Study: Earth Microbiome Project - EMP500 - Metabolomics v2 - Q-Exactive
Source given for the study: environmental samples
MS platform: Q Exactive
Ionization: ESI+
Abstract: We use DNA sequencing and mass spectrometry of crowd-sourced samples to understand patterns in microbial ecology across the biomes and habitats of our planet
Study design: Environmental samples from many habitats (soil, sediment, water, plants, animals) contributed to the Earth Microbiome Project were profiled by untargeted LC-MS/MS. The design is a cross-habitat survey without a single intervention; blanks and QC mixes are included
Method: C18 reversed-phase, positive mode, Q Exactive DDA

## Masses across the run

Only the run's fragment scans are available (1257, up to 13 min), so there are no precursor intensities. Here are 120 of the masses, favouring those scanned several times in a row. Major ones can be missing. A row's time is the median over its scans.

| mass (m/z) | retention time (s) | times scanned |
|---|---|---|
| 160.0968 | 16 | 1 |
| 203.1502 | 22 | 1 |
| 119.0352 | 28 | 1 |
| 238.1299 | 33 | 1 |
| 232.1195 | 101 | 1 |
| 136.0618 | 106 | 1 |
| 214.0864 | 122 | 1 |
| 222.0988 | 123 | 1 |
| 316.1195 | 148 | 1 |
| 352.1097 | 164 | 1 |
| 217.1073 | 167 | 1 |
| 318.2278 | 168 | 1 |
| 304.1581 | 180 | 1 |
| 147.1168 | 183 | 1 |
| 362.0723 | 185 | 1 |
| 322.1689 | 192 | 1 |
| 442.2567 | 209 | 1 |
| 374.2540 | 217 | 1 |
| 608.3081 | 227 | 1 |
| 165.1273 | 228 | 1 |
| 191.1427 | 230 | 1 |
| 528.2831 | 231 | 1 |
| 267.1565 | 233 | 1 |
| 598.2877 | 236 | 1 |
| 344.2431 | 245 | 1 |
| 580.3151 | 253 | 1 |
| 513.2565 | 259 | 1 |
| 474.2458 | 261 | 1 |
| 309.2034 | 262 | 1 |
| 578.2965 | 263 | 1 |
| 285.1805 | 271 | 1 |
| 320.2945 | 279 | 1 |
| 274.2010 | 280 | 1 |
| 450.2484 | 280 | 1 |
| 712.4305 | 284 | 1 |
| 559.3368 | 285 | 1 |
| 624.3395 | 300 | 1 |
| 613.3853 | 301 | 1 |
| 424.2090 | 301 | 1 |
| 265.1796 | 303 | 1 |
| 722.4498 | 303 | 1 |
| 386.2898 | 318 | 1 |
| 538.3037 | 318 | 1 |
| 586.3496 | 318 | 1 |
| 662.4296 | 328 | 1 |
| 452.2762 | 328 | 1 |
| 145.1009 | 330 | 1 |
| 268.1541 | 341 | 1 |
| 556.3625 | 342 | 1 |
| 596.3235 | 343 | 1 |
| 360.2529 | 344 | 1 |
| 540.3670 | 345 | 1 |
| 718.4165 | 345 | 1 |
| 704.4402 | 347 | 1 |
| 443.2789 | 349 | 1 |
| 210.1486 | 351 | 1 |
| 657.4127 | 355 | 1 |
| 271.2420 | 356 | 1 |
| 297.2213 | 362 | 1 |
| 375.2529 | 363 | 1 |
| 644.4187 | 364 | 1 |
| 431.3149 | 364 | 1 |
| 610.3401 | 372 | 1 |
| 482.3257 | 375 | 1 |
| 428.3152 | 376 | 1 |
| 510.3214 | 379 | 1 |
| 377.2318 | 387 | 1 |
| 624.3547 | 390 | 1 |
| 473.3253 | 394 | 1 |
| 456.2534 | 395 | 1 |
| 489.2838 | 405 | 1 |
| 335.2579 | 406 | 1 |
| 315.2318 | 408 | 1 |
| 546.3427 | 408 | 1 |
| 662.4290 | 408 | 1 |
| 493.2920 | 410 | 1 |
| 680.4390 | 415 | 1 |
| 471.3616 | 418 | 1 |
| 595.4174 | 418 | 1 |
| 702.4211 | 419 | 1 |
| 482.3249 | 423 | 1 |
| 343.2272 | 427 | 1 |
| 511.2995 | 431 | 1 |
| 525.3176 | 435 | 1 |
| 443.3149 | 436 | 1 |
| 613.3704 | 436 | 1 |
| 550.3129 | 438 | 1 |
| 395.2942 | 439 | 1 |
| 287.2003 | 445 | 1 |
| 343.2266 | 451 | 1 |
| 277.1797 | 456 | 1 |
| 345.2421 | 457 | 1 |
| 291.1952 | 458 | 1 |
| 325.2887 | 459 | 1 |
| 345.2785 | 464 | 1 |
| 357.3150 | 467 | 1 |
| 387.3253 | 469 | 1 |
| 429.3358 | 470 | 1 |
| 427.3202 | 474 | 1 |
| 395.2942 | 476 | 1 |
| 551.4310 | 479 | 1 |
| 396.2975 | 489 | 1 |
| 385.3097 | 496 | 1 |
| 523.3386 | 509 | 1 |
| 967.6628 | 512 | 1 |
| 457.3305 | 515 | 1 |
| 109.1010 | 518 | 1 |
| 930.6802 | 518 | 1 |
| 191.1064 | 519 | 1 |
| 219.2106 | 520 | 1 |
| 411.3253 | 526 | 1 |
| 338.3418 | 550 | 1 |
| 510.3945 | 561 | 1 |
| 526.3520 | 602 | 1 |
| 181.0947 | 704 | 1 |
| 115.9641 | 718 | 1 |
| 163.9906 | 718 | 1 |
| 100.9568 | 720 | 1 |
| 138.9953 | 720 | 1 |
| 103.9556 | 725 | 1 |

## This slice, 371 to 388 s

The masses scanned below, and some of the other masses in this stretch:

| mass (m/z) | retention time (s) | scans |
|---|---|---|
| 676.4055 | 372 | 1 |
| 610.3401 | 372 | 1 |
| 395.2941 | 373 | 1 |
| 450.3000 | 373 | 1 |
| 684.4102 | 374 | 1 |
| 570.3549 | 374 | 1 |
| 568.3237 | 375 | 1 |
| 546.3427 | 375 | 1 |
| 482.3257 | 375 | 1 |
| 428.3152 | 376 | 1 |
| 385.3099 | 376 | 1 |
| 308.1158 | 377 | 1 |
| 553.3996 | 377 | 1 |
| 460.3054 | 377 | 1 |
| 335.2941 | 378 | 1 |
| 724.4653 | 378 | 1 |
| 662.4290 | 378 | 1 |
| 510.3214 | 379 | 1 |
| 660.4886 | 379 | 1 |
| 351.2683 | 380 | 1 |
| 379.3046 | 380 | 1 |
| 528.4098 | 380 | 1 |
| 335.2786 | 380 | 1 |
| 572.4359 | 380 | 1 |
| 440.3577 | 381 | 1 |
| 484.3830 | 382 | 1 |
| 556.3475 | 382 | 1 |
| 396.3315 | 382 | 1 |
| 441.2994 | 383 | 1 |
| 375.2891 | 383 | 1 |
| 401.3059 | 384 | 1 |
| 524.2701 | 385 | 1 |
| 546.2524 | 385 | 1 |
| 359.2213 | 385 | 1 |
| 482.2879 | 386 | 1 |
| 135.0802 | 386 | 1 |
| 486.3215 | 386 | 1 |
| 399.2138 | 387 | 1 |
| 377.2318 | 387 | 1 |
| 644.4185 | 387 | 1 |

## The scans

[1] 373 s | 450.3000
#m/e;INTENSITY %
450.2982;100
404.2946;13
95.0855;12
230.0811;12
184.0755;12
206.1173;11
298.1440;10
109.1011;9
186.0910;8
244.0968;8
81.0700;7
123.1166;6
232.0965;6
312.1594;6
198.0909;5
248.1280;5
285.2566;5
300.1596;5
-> Fragments: 404.2946 C28H38NO+, 230.0811 C13H12NO3+, 95.0855 C7H11+. The ion is best explained as C29H40NO3+.

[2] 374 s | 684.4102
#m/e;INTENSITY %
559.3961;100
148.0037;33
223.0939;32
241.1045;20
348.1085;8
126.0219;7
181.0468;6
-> Ion formula probably C34H63NNaO9S+. This ion alone may not settle the call.

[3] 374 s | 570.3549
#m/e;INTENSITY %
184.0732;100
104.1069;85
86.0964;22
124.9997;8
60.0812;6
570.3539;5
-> Assigned ions: 184.0732 C5H15NO4P+, 124.9997 C2H6O4P+, 104.1069 C5H14NO+, 86.0964 C5H12N+. [M+H]+ of LPC 22:5, C30H52NO7P (rule-based lipid annotation).

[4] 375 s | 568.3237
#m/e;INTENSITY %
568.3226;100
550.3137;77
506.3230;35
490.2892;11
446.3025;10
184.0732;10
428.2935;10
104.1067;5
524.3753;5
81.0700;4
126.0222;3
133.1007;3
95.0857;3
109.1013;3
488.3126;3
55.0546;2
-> Fragment formulas: 550.3137 C31H45NNaO6+, 506.3230 C30H45NNaO4+, 446.3025 C28H41NNaO2+. Ion formula probably C31H47NNaO7+.

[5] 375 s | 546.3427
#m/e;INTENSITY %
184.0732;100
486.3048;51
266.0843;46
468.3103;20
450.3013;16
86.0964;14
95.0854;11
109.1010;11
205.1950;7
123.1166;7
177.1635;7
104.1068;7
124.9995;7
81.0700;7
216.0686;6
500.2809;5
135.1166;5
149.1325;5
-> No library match. No formula scored well. By mass alone: 109.1010 C8H13+, 104.1068 C5H14NO+, 95.0854 C7H11+, 86.0964 C5H12N+, 81.0700 C6H9+.

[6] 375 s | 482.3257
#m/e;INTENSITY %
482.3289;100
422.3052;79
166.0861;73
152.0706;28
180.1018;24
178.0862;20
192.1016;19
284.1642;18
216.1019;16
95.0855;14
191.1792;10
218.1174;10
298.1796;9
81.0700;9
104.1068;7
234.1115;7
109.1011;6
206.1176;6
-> Fragments: 422.3052 C28H40NO2+, 192.1016 C11H14NO2+, 180.1018 C10H14NO2+, 178.0862 C10H12NO2+, 166.0861 C9H12NO2+, 152.0706 C8H10NO2+. Composition C30H44NO4+; not identified further.

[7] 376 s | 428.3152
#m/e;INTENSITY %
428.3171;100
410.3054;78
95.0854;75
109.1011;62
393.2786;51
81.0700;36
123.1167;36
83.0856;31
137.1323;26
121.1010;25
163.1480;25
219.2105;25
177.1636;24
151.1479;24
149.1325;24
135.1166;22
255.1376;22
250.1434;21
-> Fragment formulas: 410.3054 C27H40NO2+, 95.0854 C7H11+. Composition C27H42NO3+; not identified further.

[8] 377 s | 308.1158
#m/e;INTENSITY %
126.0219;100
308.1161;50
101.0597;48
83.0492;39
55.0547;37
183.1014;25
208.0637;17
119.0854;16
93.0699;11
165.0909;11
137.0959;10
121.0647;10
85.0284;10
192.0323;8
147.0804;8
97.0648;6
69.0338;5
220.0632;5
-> Assigned product ions: 126.0219 C2H8NO3S+, 101.0597 C5H9O2+. Ion formula probably C12H22NO6S+.

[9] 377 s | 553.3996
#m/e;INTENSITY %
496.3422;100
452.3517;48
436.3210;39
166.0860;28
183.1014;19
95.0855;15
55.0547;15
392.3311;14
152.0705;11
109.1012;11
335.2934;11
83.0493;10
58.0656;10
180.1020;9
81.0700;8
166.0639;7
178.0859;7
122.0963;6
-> Fragments: 496.3422 C31H46NO4+, 452.3517 C30H46NO2+. Ion formula probably C34H53N2O4+.

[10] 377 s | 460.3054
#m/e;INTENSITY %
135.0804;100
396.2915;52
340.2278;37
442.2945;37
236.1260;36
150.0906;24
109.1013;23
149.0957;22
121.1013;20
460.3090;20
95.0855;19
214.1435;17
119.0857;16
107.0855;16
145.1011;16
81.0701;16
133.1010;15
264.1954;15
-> Fragment formulas: 442.2945 C27H40NO4+, 340.2278 C22H30NO2+, 135.0804 C9H11O+. Composition C27H42NO5+; not identified further.

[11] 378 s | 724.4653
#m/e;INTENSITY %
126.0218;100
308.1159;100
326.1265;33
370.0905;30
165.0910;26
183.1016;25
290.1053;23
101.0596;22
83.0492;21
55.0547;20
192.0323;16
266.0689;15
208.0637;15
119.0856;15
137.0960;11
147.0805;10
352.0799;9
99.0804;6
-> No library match. Formula candidates: C36H70NO11S+ 0.53. Assuming C36H70NO11S+: assigned ions: 326.1265 C12H24NO7S+, 308.1159 C12H22NO6S+, 183.1016 C10H15O3+, 165.0910 C10H13O2+.

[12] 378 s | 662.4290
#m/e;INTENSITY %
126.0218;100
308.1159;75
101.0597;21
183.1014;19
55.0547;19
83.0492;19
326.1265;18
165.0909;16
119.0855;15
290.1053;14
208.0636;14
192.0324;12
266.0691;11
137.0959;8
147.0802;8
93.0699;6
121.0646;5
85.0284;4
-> Assigned ions: 308.1159 C12H22NO6S+, 183.1014 C10H15O3+, 126.0218 C2H8NO3S+, 101.0597 C5H9O2+. Ion formula probably C34H64NO9S+.

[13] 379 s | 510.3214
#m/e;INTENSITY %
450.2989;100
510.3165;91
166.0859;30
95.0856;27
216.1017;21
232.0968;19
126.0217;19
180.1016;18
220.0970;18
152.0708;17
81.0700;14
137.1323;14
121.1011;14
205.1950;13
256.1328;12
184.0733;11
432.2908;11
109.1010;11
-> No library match. Formula candidates: C31H44NO5+ 0.90. Losses from the precursor: C2H4O2 to 450.2989. By mass alone: 152.0708 C8H10NO2+, 137.1323 C10H17+, 109.1010 C8H13+, 95.0856 C7H11+, 81.0700 C6H9+.

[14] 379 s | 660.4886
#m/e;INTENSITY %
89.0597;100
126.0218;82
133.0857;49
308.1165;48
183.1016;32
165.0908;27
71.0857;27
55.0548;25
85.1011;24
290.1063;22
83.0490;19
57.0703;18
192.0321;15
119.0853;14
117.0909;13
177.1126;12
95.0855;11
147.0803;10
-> Assigned ions: 183.1016 C10H15O3+, 165.0908 C10H13O2+, 89.0597 C4H9O2+, 85.1011 C6H13+, 71.0857 C5H11+, 55.0548 C4H7+. Ion C32H70NO12+, likely [M+NH4]+ of C32H66O12; structure open.
Structure candidates for C32H66O12 [M+NH4]+, most likely first:
0.20 CCCCCCCCCCOCCOCCOCCOCCOCCOCCOCCOCCOCCOCCOCCO
0.80 something else

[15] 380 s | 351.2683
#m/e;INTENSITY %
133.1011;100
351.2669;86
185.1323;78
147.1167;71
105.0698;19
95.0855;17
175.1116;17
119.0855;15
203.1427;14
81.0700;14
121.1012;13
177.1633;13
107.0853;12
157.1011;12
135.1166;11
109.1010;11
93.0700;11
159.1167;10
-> Fragments: 185.1323 C14H17+, 147.1167 C11H15+, 105.0698 C8H9+. Ion formula probably C25H35O+.

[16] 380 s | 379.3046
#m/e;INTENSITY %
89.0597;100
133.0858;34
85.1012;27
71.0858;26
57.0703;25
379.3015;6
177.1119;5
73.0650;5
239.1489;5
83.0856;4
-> Assigned product ions: 89.0597 C4H9O2+, 85.1012 C6H13+, 71.0858 C5H11+. Composition C20H43O6+; not identified further. Likely class: Organooxygen compounds.

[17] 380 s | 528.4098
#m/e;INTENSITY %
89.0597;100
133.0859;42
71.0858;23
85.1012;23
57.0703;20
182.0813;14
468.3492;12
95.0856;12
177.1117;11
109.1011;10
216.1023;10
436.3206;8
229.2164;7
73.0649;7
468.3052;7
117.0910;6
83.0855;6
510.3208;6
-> [M+NH4]+ of C26H54O9; a weak lead is CCCCCCCCCCOCCOCCOCCOCCOCCOCCOCCOCCO or something close to it. Likely class: Organooxygen compounds.

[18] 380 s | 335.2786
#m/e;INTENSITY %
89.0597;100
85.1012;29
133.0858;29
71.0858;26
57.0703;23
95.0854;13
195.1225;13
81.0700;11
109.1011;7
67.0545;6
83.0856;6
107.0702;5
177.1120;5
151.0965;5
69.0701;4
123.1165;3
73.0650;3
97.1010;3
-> Assigned ions: 85.1012 C6H13+, 71.0858 C5H11+, 57.0703 C4H9+. [M+H]+ of C18H38O5; a weak lead is 2-[2-[2-(2-decoxyethoxy)ethoxy]ethoxy]ethanol, CCCCCCCCCCOCCOCCOCCOCCO or something close to it. Likely class: Organooxygen compounds.

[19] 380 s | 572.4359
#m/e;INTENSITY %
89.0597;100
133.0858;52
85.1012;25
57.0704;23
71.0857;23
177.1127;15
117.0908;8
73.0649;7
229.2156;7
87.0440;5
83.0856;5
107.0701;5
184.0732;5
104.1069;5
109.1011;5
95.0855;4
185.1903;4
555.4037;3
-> [M+NH4]+ of C28H58O10; a weak lead is CCCCCCCCCCOCCOCCOCCOCCOCCOCCOCCOCCOCCO or something close to it. Likely class: Organooxygen compounds.

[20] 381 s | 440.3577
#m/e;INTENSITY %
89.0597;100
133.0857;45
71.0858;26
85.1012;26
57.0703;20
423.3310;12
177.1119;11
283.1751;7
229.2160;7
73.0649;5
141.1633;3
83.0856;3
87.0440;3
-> Fragments: 89.0597 C4H9O2+, 85.1012 C6H13+, 71.0858 C5H11+. [M+NH4]+ of C22H46O7; a weak lead is CCCCCCCCCCOCCOCCOCCOCCOCCOCCO or something close to it. Likely class: Organooxygen compounds.

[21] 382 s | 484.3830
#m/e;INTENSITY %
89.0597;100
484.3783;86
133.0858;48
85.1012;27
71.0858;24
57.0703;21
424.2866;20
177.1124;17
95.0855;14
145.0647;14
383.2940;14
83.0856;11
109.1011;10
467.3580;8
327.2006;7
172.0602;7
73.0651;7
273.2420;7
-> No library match. No formula scored well. By mass alone: 95.0855 C7H11+, 89.0597 C4H9O2+, 85.1012 C6H13+, 71.0858 C5H11+, 57.0703 C4H9+.

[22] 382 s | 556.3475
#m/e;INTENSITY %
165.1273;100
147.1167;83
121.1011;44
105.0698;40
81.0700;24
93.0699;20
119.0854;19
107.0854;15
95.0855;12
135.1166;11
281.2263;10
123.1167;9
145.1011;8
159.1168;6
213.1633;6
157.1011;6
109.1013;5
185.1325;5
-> Assigned ions: 165.1273 C11H17O+, 147.1167 C11H15+, 105.0698 C8H9+. Ion formula probably C29H50NO9+.

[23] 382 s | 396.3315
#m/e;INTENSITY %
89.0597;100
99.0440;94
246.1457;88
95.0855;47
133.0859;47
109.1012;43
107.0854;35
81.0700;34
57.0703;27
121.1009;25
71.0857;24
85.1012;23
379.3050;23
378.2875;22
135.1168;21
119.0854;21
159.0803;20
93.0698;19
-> Ion C20H46NO6+, likely [M+NH4]+ of C20H42O6; structure open. Likely class: Organooxygen compounds. A better scan would help confirm this.
Structure candidates for C20H42O6 [M+NH4]+, most likely first:
0.42 2-[2-[2-[2-(2-decoxyethoxy)ethoxy]ethoxy]ethoxy]ethanol, CCCCCCCCCCOCCOCCOCCOCCOCCO
0.05 CCCCC(C)CCCCOCCOCCOCCOCCOCCO
0.04 CCCCCCC(C)CCOCCOCCOCCOCCOCCO
0.03 CC(C)CCCCCCCOCCOCCOCCOCCOCCO
0.03 CCCCCC(C)CCCOCCOCCOCCOCCOCCO
0.43 something else

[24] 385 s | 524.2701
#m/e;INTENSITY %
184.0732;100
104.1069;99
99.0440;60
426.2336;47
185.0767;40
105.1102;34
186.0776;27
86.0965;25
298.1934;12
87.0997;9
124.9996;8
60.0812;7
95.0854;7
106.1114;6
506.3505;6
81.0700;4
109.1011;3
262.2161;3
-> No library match. No formula scored well. By mass alone: 104.1069 C5H14NO+, 99.0440 C5H7O2+, 95.0854 C7H11+, 86.0965 C5H12N+, 60.0812 C3H10N+.

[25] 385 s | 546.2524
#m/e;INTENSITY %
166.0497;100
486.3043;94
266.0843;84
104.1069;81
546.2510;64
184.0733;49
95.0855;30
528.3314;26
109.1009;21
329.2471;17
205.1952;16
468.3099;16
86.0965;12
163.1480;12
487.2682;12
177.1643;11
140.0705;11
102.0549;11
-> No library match. No formula scored well. By mass alone: 163.1480 C12H19+, 109.1009 C8H13+, 104.1069 C5H14NO+, 95.0855 C7H11+, 86.0965 C5H12N+.

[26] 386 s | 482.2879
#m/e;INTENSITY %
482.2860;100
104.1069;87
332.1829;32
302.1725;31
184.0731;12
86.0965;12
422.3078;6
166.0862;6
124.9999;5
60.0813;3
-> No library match. Formula candidates: C22H45NO8P+ 0.71. If right, neutral C22H44NO8P, [M+H]+. Assuming C22H45NO8P+: assigned product ions: 332.1829 C12H31NO7P+, 302.1725 C11H29NO6P+, 184.0731 C5H15NO4P+, 104.1069 C5H14NO+.

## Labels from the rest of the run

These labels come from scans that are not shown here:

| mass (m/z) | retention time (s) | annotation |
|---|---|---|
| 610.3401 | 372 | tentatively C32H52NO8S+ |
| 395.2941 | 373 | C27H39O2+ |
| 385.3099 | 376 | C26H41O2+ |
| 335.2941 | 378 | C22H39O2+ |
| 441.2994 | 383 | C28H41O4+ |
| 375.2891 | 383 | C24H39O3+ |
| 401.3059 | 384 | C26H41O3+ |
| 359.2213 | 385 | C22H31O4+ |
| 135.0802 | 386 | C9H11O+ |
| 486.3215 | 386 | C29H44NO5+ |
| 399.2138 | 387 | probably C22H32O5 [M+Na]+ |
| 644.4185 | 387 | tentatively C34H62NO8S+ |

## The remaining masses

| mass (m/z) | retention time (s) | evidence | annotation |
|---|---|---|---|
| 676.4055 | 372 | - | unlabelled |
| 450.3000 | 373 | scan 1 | C29H40NO3+ |
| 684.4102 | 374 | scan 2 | tentatively C34H63NNaO9S+ |
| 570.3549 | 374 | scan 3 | LPC 22:5, C30H52NO7P [M+H]+ |
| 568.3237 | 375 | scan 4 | tentatively C31H47NNaO7+ |
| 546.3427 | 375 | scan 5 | unlabelled |
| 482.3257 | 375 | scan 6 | C30H44NO4+ |
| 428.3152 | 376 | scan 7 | C27H42NO3+ |
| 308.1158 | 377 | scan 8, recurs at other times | tentatively C12H22NO6S+ (perhaps background, or a peak's tail) |
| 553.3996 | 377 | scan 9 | tentatively C34H53N2O4+ |
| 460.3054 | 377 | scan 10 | C27H42NO5+ |
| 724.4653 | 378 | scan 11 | unlabelled |
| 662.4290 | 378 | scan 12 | tentatively C34H64NO9S+ |
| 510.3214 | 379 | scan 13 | unlabelled |
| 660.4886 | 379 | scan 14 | probably C32H66O12 [M+NH4]+ |
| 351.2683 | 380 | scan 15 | tentatively C25H35O+ |
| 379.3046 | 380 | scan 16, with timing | probably [M+H]+ of the molecule that gives 396.3315 (C20H42O6), in a PEG-type series, so probably a contaminant |
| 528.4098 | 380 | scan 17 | tentatively CCCCCCCCCCOCCOCCOCCOCCOCCOCCOCCOCCO or an isomer, C26H54O9 [M+NH4]+, usually a lab contaminant |
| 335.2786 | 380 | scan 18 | tentatively 2-[2-[2-(2-decoxyethoxy)ethoxy]ethoxy]ethanol or an isomer, C18H38O5 [M+H]+, usually a lab contaminant |
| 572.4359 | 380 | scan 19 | tentatively CCCCCCCCCCOCCOCCOCCOCCOCCOCCOCCOCCOCCO or an isomer, C28H58O10 [M+NH4]+, usually a lab contaminant |
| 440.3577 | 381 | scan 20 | tentatively CCCCCCCCCCOCCOCCOCCOCCOCCOCCO or an isomer, C22H46O7 [M+NH4]+, usually a lab contaminant |
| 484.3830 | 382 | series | probably a PEG-type polymer or detergent, in a series with steps of C2H4O |
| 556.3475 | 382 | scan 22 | tentatively C29H50NO9+ |
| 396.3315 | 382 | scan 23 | probably C20H42O6 [M+NH4]+, in a PEG-type series, so probably a contaminant |
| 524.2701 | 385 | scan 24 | unlabelled |
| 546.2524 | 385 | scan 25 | unlabelled |
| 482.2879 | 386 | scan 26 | unlabelled |
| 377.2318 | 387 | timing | probably [M+H]+ of the molecule that gives 399.2138 (C22H32O5) |

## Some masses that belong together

- At 382 s, 2 masses probably come from one molecule, C20H42O6, in a PEG-type series, so probably a contaminant: 396.3315 [M+NH4]+ and 379.3046 [M+H]+.
- At 387 s, 2 masses probably come from one molecule, C22H32O5: 399.2138 [M+Na]+ and 377.2318 [M+H]+.